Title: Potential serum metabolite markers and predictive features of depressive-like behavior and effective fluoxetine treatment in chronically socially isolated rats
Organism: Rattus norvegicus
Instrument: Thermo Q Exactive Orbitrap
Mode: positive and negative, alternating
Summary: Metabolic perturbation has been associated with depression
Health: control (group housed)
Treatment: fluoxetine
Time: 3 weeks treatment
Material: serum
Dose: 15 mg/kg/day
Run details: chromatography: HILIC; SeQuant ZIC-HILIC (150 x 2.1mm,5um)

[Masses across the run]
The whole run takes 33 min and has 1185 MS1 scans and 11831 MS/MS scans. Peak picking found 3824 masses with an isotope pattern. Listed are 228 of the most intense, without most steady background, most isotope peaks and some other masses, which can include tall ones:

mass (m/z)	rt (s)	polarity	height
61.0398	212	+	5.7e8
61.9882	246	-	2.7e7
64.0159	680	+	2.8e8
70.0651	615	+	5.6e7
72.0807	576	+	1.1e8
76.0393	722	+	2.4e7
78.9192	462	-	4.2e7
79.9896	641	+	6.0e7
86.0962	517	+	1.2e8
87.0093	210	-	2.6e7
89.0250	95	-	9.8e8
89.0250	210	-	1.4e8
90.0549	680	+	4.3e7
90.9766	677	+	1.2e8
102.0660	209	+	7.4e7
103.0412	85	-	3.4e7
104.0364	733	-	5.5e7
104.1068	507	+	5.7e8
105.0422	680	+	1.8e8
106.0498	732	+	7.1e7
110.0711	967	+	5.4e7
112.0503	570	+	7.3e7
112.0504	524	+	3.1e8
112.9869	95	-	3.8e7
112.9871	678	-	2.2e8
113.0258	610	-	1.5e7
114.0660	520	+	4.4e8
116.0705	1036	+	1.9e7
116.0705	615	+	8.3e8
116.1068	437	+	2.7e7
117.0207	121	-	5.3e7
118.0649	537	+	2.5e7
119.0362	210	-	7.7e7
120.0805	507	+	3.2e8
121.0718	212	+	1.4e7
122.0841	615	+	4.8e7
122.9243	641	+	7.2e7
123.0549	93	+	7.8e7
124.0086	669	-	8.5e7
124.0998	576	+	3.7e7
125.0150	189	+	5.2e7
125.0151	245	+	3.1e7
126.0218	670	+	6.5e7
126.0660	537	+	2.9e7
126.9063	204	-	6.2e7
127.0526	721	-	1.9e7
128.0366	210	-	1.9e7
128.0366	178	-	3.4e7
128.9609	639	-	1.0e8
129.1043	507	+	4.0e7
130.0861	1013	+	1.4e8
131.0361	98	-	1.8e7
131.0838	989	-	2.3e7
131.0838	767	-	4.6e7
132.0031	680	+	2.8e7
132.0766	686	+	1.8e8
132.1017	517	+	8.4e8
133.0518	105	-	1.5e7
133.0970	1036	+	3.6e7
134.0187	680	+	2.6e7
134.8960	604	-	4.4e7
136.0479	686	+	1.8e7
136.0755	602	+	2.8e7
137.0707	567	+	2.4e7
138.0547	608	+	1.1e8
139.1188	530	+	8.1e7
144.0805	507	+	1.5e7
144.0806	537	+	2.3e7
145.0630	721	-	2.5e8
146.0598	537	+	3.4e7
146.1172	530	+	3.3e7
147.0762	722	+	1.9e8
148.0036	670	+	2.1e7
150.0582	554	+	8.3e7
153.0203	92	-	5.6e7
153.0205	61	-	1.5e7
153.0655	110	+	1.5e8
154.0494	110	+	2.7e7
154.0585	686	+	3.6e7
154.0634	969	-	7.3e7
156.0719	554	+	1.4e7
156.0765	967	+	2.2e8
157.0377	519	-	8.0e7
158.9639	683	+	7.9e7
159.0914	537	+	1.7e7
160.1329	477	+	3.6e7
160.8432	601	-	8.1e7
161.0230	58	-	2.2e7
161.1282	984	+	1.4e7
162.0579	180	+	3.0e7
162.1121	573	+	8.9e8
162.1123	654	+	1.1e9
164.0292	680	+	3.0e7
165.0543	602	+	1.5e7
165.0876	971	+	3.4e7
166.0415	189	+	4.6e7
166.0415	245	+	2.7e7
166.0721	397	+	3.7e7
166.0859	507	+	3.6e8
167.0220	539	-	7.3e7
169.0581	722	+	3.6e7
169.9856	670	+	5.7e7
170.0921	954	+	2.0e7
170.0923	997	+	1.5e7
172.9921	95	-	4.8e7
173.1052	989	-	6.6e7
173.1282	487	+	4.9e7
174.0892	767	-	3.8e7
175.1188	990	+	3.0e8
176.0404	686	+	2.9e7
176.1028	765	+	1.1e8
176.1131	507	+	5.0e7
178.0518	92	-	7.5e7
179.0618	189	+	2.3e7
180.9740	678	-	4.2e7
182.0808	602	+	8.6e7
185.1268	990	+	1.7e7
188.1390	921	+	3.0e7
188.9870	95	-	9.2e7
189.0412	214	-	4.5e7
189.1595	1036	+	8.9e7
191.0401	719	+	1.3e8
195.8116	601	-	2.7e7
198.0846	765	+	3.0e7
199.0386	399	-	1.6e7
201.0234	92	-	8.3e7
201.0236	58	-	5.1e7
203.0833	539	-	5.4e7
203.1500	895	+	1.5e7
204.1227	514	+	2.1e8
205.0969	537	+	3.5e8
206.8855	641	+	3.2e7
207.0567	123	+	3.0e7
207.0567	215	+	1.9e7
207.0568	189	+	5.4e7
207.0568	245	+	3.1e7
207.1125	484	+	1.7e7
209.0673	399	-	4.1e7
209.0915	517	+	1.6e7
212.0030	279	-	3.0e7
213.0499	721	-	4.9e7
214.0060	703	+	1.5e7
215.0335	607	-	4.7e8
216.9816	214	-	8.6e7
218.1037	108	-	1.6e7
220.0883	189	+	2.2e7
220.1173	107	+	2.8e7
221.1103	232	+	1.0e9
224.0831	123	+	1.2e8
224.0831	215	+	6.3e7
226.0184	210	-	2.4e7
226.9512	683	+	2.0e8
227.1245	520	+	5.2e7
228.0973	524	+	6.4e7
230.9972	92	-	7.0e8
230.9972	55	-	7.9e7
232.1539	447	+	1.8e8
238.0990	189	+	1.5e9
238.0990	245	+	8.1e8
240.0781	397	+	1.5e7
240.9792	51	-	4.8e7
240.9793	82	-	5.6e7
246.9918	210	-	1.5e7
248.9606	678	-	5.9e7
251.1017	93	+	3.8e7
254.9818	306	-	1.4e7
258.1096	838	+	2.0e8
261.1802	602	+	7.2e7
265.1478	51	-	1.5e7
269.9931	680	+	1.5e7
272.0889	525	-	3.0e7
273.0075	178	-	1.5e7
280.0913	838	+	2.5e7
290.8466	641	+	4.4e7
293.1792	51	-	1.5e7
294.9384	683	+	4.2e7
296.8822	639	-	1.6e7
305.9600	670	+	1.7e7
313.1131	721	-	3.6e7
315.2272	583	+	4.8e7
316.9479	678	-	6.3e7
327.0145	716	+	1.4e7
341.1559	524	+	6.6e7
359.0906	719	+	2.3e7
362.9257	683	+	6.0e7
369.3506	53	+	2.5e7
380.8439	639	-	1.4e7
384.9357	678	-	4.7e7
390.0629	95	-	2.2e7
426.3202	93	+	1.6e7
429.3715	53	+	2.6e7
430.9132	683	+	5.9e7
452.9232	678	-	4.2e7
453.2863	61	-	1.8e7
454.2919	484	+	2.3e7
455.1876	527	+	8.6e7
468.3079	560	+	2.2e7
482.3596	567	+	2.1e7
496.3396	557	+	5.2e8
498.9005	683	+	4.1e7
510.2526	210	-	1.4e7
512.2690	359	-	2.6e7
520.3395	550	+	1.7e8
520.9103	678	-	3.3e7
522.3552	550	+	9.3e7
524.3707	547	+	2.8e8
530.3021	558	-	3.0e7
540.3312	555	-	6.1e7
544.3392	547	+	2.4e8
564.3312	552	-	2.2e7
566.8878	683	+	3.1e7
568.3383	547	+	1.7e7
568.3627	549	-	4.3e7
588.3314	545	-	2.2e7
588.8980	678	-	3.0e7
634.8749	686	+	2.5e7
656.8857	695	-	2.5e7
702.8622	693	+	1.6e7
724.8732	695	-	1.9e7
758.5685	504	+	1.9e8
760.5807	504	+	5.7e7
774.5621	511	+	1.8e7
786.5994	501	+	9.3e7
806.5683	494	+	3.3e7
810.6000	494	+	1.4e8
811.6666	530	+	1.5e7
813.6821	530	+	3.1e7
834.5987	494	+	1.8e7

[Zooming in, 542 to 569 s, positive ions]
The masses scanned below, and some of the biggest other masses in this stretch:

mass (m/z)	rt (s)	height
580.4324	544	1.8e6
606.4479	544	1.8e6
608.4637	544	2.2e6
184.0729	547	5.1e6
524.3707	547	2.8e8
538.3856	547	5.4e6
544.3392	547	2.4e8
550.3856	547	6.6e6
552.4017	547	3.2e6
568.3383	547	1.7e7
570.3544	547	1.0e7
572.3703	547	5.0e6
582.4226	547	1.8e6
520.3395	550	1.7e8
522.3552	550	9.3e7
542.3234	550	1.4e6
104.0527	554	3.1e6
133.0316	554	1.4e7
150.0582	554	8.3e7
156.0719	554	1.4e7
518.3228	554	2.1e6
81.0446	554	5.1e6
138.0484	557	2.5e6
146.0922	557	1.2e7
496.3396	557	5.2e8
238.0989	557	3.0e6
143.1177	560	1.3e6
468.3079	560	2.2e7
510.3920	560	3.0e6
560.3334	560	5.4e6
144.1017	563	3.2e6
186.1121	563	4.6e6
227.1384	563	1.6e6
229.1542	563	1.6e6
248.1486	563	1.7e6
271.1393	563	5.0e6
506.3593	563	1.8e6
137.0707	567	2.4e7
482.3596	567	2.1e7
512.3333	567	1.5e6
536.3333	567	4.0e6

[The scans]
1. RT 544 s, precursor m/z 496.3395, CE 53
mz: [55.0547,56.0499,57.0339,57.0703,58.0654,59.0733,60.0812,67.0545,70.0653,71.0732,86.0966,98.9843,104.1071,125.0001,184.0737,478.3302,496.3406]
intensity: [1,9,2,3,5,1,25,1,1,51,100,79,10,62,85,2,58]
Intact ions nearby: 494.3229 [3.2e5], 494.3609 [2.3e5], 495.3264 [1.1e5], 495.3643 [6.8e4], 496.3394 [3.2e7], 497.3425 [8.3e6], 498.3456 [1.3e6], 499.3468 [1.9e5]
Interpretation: Fragments are those of a lysophosphatidylcholine. Mass fits LPC 16:0, C24H50NO7P, as [M+H]+. The spectrum gives chain length, not branching or attachment site.
Assigned peaks: 56.0499: C3H6N+; 58.0654: C3H8N+; 60.0812: C3H10N+; 86.0966: C5H12N+; 98.9843: H4O4P+; 104.1071: C5H14NO+; 125.0001: C2H6O4P+; 184.0737: C5H15NO4P+; 496.3406: precursor

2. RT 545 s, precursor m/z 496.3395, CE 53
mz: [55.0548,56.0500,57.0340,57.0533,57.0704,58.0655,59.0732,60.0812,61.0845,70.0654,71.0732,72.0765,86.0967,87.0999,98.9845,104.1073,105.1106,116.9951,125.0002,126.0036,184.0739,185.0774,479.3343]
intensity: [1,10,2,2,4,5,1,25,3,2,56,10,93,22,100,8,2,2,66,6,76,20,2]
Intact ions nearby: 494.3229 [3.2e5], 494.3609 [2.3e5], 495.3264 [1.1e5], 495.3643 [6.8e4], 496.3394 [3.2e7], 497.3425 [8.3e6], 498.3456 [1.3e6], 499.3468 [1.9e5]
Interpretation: Lipid: LPC 16:0 (C24H50NO7P, [M+H]+). The spectrum gives chain length, not branching or attachment site.
Assigned peaks: 56.0500: C3H6N+; 58.0655: C3H8N+; 60.0812: C3H10N+; 86.0967: C5H12N+; 98.9845: H4O4P+; 104.1073: C5H14NO+; 125.0002: C2H6O4P+; 184.0739: C5H15NO4P+

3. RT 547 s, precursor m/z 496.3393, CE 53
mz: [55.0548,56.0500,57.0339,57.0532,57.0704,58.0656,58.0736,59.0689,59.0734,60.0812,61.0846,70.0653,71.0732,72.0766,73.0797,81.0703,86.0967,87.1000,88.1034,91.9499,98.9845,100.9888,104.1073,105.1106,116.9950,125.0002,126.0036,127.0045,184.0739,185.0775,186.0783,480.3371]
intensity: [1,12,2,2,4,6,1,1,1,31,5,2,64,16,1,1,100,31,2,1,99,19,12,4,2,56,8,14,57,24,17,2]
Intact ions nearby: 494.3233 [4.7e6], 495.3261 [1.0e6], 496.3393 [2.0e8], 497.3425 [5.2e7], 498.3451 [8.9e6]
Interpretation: Fragments are those of a lysophosphatidylcholine. Mass fits LPC 16:0, C24H50NO7P, as [M+H]+.
Assigned peaks: 56.0500: C3H6N+; 58.0656: C3H8N+; 60.0812: C3H10N+; 86.0967: C5H12N+; 98.9845: H4O4P+; 104.1073: C5H14NO+; 125.0002: C2H6O4P+; 184.0739: C5H15NO4P+

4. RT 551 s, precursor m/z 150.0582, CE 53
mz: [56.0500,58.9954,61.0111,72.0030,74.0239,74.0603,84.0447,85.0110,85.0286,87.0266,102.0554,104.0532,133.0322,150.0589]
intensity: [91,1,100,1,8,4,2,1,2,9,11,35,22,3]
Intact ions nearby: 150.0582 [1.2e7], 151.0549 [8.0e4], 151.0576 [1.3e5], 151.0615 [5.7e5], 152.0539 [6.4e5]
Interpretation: Level 2: Methionine | C5H11NO2S | [M+H]+ | CSCCC(N)C(=O)O. Class: Organic acids and derivatives > Carboxylic acids and derivatives.
Assigned peaks: 56.0500: C3H6N+; 58.9954: C2H3S+; 61.0111: C2H5S+; 74.0239: C2H4NO2+; 74.0603: C3H8NO+; 84.0447: C4H6NO+; 85.0286: C4H5O2+; 87.0266: C4H7S+; 102.0554: C4H8NO2+; 104.0532: C4H10NS+; 133.0322: C5H9O2S+; 150.0589: precursor

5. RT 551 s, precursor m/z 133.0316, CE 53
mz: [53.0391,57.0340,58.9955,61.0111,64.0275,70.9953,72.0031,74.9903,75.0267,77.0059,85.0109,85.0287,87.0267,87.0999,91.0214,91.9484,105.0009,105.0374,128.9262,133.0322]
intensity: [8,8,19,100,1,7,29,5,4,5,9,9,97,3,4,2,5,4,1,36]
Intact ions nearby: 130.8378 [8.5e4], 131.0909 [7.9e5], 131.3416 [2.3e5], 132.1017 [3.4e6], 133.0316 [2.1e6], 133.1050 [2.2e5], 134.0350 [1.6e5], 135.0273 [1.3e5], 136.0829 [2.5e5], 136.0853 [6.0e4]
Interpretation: Appears at about the same time as scan 4, and together they fit one molecule, C5H11NO2S, as [M+H]+ there and [M+H-NH3]+ here. The ion is then C5H9O2S+.
Assigned peaks: 53.0391: C4H5+; 57.0340: C3H5O+; 58.9955: C2H3S+; 61.0111: C2H5S+; 70.9953: C3H3S+; 74.9903: C2H3OS+; 77.0059: C2H5OS+; 85.0109: C4H5S+; 85.0287: C4H5O2+; 87.0267: C4H7S+; 105.0009: C3H5O2S+; 133.0322: precursor

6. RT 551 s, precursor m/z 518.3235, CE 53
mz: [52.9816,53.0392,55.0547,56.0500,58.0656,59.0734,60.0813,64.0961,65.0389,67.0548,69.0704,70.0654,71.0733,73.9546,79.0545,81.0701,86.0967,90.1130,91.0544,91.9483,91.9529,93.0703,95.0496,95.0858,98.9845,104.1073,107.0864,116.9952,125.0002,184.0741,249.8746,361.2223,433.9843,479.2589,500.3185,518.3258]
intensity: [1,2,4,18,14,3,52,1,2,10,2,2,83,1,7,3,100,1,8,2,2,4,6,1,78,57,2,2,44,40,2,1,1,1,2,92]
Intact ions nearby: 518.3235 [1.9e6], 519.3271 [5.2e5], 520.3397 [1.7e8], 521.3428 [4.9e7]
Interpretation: Elutes with scan 1, and together they fit one molecule, C24H50NO7P, as [M+H]+ there and [M+Na]+ here. Without that clue: Ion formula C26H49NO7P+; adduct and structure open. (p = 0.99).
Assigned peaks: 55.0547: C4H7+; 56.0500: C3H6N+; 58.0656: C3H8N+; 60.0813: C3H10N+; 67.0548: C5H7+; 79.0545: C6H7+; 86.0967: C5H12N+; 91.0544: C7H7+; 95.0496: C6H7O+; 98.9845: H4O4P+; 104.1073: C5H14NO+; 125.0002: C2H6O4P+; 184.0741: C5H15NO4P+; 518.3258: precursor

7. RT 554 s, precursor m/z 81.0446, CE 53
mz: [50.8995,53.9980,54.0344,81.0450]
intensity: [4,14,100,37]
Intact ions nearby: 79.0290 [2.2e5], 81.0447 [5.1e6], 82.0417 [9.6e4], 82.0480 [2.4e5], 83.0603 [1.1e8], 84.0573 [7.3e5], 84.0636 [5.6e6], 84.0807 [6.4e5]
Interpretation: Ion formula C4H5N2+; adduct and structure open. (p = 0.99).
Assigned peaks: 54.0344: C3H4N+; 81.0450: precursor
Ranked candidates for C4H4N2 [M+H]+: Pyrimidine, c1cncnc1: 0.14; Pyrazine, c1cnccn1: 0.07; Pyridazine, c1ccnnc1: 0.03; none of these: 0.76

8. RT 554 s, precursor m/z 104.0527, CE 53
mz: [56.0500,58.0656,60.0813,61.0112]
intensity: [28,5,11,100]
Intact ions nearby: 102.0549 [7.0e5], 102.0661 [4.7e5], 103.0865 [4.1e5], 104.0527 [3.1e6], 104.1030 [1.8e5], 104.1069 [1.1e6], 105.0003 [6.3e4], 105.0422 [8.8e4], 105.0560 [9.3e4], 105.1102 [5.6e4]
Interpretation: Appears at about the same time as scan 4, which has this ion among its fragments, so it may be a piece broken off in the ion source. Without that clue: Ion formula C4H10NS+; adduct and structure open. Possibly formed in the source. (p = 1.00).
Assigned peaks: 56.0500: C3H6N+; 58.0656: C3H8N+; 60.0813: C3H10N+; 61.0112: C2H5S+

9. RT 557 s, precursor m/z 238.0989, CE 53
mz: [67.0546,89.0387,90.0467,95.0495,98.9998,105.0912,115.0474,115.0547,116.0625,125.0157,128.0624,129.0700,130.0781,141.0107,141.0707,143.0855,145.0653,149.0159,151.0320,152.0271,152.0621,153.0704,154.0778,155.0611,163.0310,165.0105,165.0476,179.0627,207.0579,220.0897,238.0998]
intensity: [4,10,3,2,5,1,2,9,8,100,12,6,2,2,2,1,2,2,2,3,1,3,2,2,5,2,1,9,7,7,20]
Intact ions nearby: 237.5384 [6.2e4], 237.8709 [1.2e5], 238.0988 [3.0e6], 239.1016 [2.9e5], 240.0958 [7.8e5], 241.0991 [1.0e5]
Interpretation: [M+H]+, C13H16ClNO, CNC1(c2ccccc2Cl)CCCCC1=O, Ketamine [level 2].
Assigned peaks: 67.0546: C5H7+; 89.0387: C7H5+; 98.9998: C5H4Cl+; 115.0547: C9H7+; 125.0157: C7H6Cl+ chlorobenzyl; 128.0624: C10H8+•; 129.0700: C10H9+; 141.0107: C7H6ClO+; 141.0707: C11H9+; 143.0855: C11H11+; 149.0159: C9H6Cl+; 151.0320: C9H8Cl+; 152.0271: C8H7ClN+; 163.0310: C10H8Cl+; 165.0105: C9H6ClO+; 165.0476: C10H10Cl+; 238.0998: precursor

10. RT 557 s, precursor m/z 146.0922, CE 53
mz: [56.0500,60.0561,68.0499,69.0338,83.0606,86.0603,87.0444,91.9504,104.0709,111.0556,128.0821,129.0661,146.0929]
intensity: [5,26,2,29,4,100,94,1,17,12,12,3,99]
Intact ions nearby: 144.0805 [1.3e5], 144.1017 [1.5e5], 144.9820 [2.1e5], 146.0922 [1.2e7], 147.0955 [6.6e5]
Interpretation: Level 2: 4-guanidinobutanoic acid | C5H11N3O2 | [M+H]+ | N=C(N)NCCCC(=O)O. (Carboxylic acids and derivatives).
Assigned peaks: 56.0500: C3H6N+; 68.0499: C4H6N+; 69.0338: C4H5O+; 83.0606: C4H7N2+; 86.0603: C4H8NO+; 87.0444: C4H7O2+ from *CCCC(=O)O; 104.0709: C4H10NO2+; 111.0556: C5H7N2O+; 128.0821: C5H10N3O+; 146.0929: precursor

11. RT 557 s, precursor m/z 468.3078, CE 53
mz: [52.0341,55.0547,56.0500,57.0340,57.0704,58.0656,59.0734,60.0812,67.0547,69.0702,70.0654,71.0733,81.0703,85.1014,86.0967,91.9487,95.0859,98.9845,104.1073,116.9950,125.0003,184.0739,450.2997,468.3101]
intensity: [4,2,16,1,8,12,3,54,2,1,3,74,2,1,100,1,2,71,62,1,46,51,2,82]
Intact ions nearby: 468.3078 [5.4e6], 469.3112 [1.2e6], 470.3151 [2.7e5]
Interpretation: Level 3: LPC 14:0 | C22H46NO7P | [M+H]+.
Assigned peaks: 56.0500: C3H6N+; 57.0704: C4H9+; 58.0656: C3H8N+; 60.0812: C3H10N+; 86.0967: C5H12N+; 98.9845: H4O4P+; 104.1073: C5H14NO+; 125.0003: C2H6O4P+; 184.0739: C5H15NO4P+; 468.3101: precursor

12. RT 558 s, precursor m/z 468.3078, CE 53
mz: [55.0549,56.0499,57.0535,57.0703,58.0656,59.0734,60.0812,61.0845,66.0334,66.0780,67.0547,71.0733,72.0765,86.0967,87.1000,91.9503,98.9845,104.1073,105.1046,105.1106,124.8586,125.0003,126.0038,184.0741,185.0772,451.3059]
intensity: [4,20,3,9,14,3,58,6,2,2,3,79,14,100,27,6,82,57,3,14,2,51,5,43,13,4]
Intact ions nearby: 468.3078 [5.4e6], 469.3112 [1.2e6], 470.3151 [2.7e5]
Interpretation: lysophosphatidylcholine; LPC 14:0; C22H46NO7P; [M+H]+.
Assigned peaks: 56.0499: C3H6N+; 57.0703: C4H9+; 58.0656: C3H8N+; 60.0812: C3H10N+; 86.0967: C5H12N+; 98.9845: H4O4P+; 104.1073: C5H14NO+; 125.0003: C2H6O4P+; 184.0741: C5H15NO4P+

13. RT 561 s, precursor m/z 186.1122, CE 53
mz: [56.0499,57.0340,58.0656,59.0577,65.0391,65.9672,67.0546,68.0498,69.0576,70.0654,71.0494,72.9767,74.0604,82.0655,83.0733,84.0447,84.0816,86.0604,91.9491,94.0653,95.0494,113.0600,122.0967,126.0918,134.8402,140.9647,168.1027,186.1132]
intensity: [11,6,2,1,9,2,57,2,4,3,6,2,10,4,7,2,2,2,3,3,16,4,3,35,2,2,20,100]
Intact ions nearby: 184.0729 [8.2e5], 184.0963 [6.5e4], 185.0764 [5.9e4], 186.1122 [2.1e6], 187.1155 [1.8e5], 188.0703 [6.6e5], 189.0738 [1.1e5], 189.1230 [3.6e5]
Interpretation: Ion formula C9H16NO3+; adduct and structure open. (p = 1.00).
Assigned peaks: 56.0499: C3H6N+; 57.0340: C3H5O+; 65.0391: C5H5+; 67.0546: C5H7+; 68.0498: C4H6N+; 70.0654: C4H8N+; 71.0494: C4H7O+; 74.0604: C3H8NO+; 82.0655: C5H8N+; 94.0653: C6H8N+; 95.0494: C6H7O+; 113.0600: C6H9O2+; 122.0967: C8H12N+; 126.0918: C7H12NO+; 168.1027: C9H14NO2+; 186.1132: precursor

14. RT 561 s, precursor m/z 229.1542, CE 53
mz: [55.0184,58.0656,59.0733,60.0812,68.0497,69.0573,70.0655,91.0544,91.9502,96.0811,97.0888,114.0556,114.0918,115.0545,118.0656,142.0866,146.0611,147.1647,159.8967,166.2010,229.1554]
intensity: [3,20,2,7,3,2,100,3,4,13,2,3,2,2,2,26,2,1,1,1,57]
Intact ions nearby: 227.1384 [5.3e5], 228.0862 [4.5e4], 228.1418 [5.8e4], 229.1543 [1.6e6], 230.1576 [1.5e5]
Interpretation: Ion formula C11H21N2O3+; adduct and structure open. (p = 0.99). Likely class: Carboxylic acids and derivatives.
Assigned peaks: 58.0656: C3H8N+; 60.0812: C3H10N+; 70.0655: C4H8N+; 96.0811: C6H10N+; 142.0866: C7H12NO2+; 229.1554: precursor

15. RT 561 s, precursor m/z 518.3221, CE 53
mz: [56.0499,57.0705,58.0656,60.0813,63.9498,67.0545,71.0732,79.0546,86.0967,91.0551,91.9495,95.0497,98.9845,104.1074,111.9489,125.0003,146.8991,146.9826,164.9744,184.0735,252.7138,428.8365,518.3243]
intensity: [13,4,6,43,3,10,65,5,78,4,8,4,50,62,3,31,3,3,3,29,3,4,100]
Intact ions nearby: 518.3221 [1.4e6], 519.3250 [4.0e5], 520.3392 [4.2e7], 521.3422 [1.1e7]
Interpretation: This mass peaks at the same time as that of scan 1, and the two masses fit one molecule, C24H50NO7P, as [M+H]+ there and [M+Na]+ here. From this scan alone: Ion formula C26H49NO7P+; adduct and structure open. (p = 0.99). Likely class: Glycerophospholipids.
Assigned peaks: 56.0499: C3H6N+; 57.0705: C4H9+; 58.0656: C3H8N+; 60.0813: C3H10N+; 67.0545: C5H7+; 79.0546: C6H7+; 86.0967: C5H12N+; 91.0551: C7H7+; 95.0497: C6H7O+; 98.9845: H4O4P+; 104.1074: C5H14NO+; 125.0003: C2H6O4P+; 184.0735: C5H15NO4P+; 518.3243: precursor

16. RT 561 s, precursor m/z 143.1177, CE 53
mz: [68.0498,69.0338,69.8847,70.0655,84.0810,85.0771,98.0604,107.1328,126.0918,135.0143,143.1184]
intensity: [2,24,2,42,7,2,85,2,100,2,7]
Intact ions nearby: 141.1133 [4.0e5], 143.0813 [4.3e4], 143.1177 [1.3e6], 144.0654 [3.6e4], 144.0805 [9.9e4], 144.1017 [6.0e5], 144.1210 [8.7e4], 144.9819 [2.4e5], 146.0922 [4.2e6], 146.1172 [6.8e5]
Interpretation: Ion formula C7H15N2O+; adduct and structure open. (p = 1.00).
Assigned peaks: 69.0338: C4H5O+; 70.0655: C4H8N+; 84.0810: C5H10N+; 98.0604: C5H8NO+; 126.0918: C7H12NO+; 143.1184: precursor

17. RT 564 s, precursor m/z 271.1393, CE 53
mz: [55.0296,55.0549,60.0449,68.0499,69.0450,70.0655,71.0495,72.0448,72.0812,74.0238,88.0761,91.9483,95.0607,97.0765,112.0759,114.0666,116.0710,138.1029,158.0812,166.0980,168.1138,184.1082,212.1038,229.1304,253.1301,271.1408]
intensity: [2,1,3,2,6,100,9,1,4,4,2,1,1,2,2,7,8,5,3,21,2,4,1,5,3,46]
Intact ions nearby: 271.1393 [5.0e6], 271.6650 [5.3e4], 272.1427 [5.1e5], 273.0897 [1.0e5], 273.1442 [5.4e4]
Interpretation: Likely formula C11H18N4O4 ([M+H]+, ion C11H19N4O4+). (p = 0.99). Likely class: Carboxylic acids and derivatives.
Assigned peaks: 69.0450: C3H5N2+; 70.0655: C4H8N+; 71.0495: C4H7O+; 74.0238: C2H4NO2+; 114.0666: C4H8N3O+; 116.0710: C5H10NO2+; 138.1029: C7H12N3+; 166.0980: C8H12N3O+; 229.1304: C9H17N4O3+; 271.1408: precursor
Ranked candidates for C11H18N4O4 [M+H]+: CC(=O)NC(CCCN=C1NC(=O)C(C)N1)C(=O)O (in silico): 0.16; none of these: 0.84

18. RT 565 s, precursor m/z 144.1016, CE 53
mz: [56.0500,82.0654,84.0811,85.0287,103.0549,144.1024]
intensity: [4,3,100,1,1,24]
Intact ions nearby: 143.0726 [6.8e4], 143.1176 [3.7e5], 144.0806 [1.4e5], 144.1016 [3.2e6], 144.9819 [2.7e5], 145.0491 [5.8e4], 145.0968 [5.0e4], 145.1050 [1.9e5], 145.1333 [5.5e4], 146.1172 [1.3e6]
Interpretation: Ion formula C7H14NO2+; adduct and structure open. (p = 0.99).
Assigned peaks: 84.0811: C5H10N+; 144.1024: precursor

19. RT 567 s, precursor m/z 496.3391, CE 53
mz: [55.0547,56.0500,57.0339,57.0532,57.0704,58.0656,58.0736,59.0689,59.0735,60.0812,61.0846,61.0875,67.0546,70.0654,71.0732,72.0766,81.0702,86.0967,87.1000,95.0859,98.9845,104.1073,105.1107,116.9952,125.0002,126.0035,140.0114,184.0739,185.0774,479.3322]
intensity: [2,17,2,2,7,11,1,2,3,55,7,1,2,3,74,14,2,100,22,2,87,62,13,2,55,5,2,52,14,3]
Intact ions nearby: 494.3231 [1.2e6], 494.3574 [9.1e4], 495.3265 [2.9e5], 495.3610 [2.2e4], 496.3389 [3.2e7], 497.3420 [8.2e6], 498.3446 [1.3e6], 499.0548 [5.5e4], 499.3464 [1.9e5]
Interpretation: [M+H]+ of LPC 16:0, C24H50NO7P (rule-based lipid annotation).
Assigned peaks: 56.0500: C3H6N+; 57.0704: C4H9+; 58.0656: C3H8N+; 60.0812: C3H10N+; 86.0967: C5H12N+; 98.9845: H4O4P+; 104.1073: C5H14NO+; 125.0002: C2H6O4P+; 184.0739: C5H15NO4P+

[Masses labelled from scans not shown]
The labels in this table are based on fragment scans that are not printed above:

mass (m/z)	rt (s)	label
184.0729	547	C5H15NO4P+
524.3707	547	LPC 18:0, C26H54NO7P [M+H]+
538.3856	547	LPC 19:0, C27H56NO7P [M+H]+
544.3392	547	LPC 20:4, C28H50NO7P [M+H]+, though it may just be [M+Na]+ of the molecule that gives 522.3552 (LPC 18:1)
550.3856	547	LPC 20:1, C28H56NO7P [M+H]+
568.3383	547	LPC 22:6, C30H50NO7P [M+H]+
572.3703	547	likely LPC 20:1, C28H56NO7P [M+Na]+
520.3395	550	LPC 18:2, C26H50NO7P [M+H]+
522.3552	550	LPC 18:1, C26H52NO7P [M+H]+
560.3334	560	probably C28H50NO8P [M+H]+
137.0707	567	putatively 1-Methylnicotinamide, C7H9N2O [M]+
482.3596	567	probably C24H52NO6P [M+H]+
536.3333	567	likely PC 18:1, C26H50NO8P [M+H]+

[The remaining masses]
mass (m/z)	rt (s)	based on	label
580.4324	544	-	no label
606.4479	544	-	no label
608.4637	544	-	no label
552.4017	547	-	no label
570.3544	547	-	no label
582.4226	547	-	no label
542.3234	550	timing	probably [M+Na]+ of the molecule that gives 520.3395 (LPC 18:2)
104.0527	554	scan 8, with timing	C4H10NS+, probably an in-source fragment of the molecule that gives 150.0582 (putatively Methionine)
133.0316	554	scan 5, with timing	probably [M+H-NH3]+ of the molecule that gives 150.0582 (putatively Methionine)
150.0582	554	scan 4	putatively Methionine, C5H11NO2S [M+H]+
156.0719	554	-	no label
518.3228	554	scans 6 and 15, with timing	C26H49NO7P+, though it may just be [M+Na]+ of the molecule that gives 496.3396 (LPC 16:0)
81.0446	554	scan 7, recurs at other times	C4H5N2+ (perhaps background, or a peak's tail)
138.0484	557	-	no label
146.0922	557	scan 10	putatively 4-guanidinobutanoic acid, C5H11N3O2 [M+H]+
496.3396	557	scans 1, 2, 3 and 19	LPC 16:0, C24H50NO7P [M+H]+
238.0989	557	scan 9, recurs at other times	putatively Ketamine, C13H16ClNO [M+H]+ (perhaps background, or a peak's tail)
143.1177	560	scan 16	C7H15N2O+
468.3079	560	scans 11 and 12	LPC 14:0, C22H46NO7P [M+H]+
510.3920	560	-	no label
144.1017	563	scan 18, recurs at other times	C7H14NO2+ (perhaps background, or a peak's tail)
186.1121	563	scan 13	C9H16NO3+
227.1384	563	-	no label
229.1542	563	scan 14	C11H21N2O3+
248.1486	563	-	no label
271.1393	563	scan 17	probably C11H18N4O4 [M+H]+
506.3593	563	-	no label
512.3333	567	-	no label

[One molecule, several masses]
- At 550 s, 2 masses probably come from one molecule, LPC 18:2 (C26H50NO7P): 520.3395 [M+H]+ and 542.3234 [M+Na]+.
- At 554 s, 3 masses probably come from one molecule, putatively Methionine (C5H11NO2S): 150.0582 [M+H]+, 133.0316 [M+H-NH3]+ and 104.0527 fragment.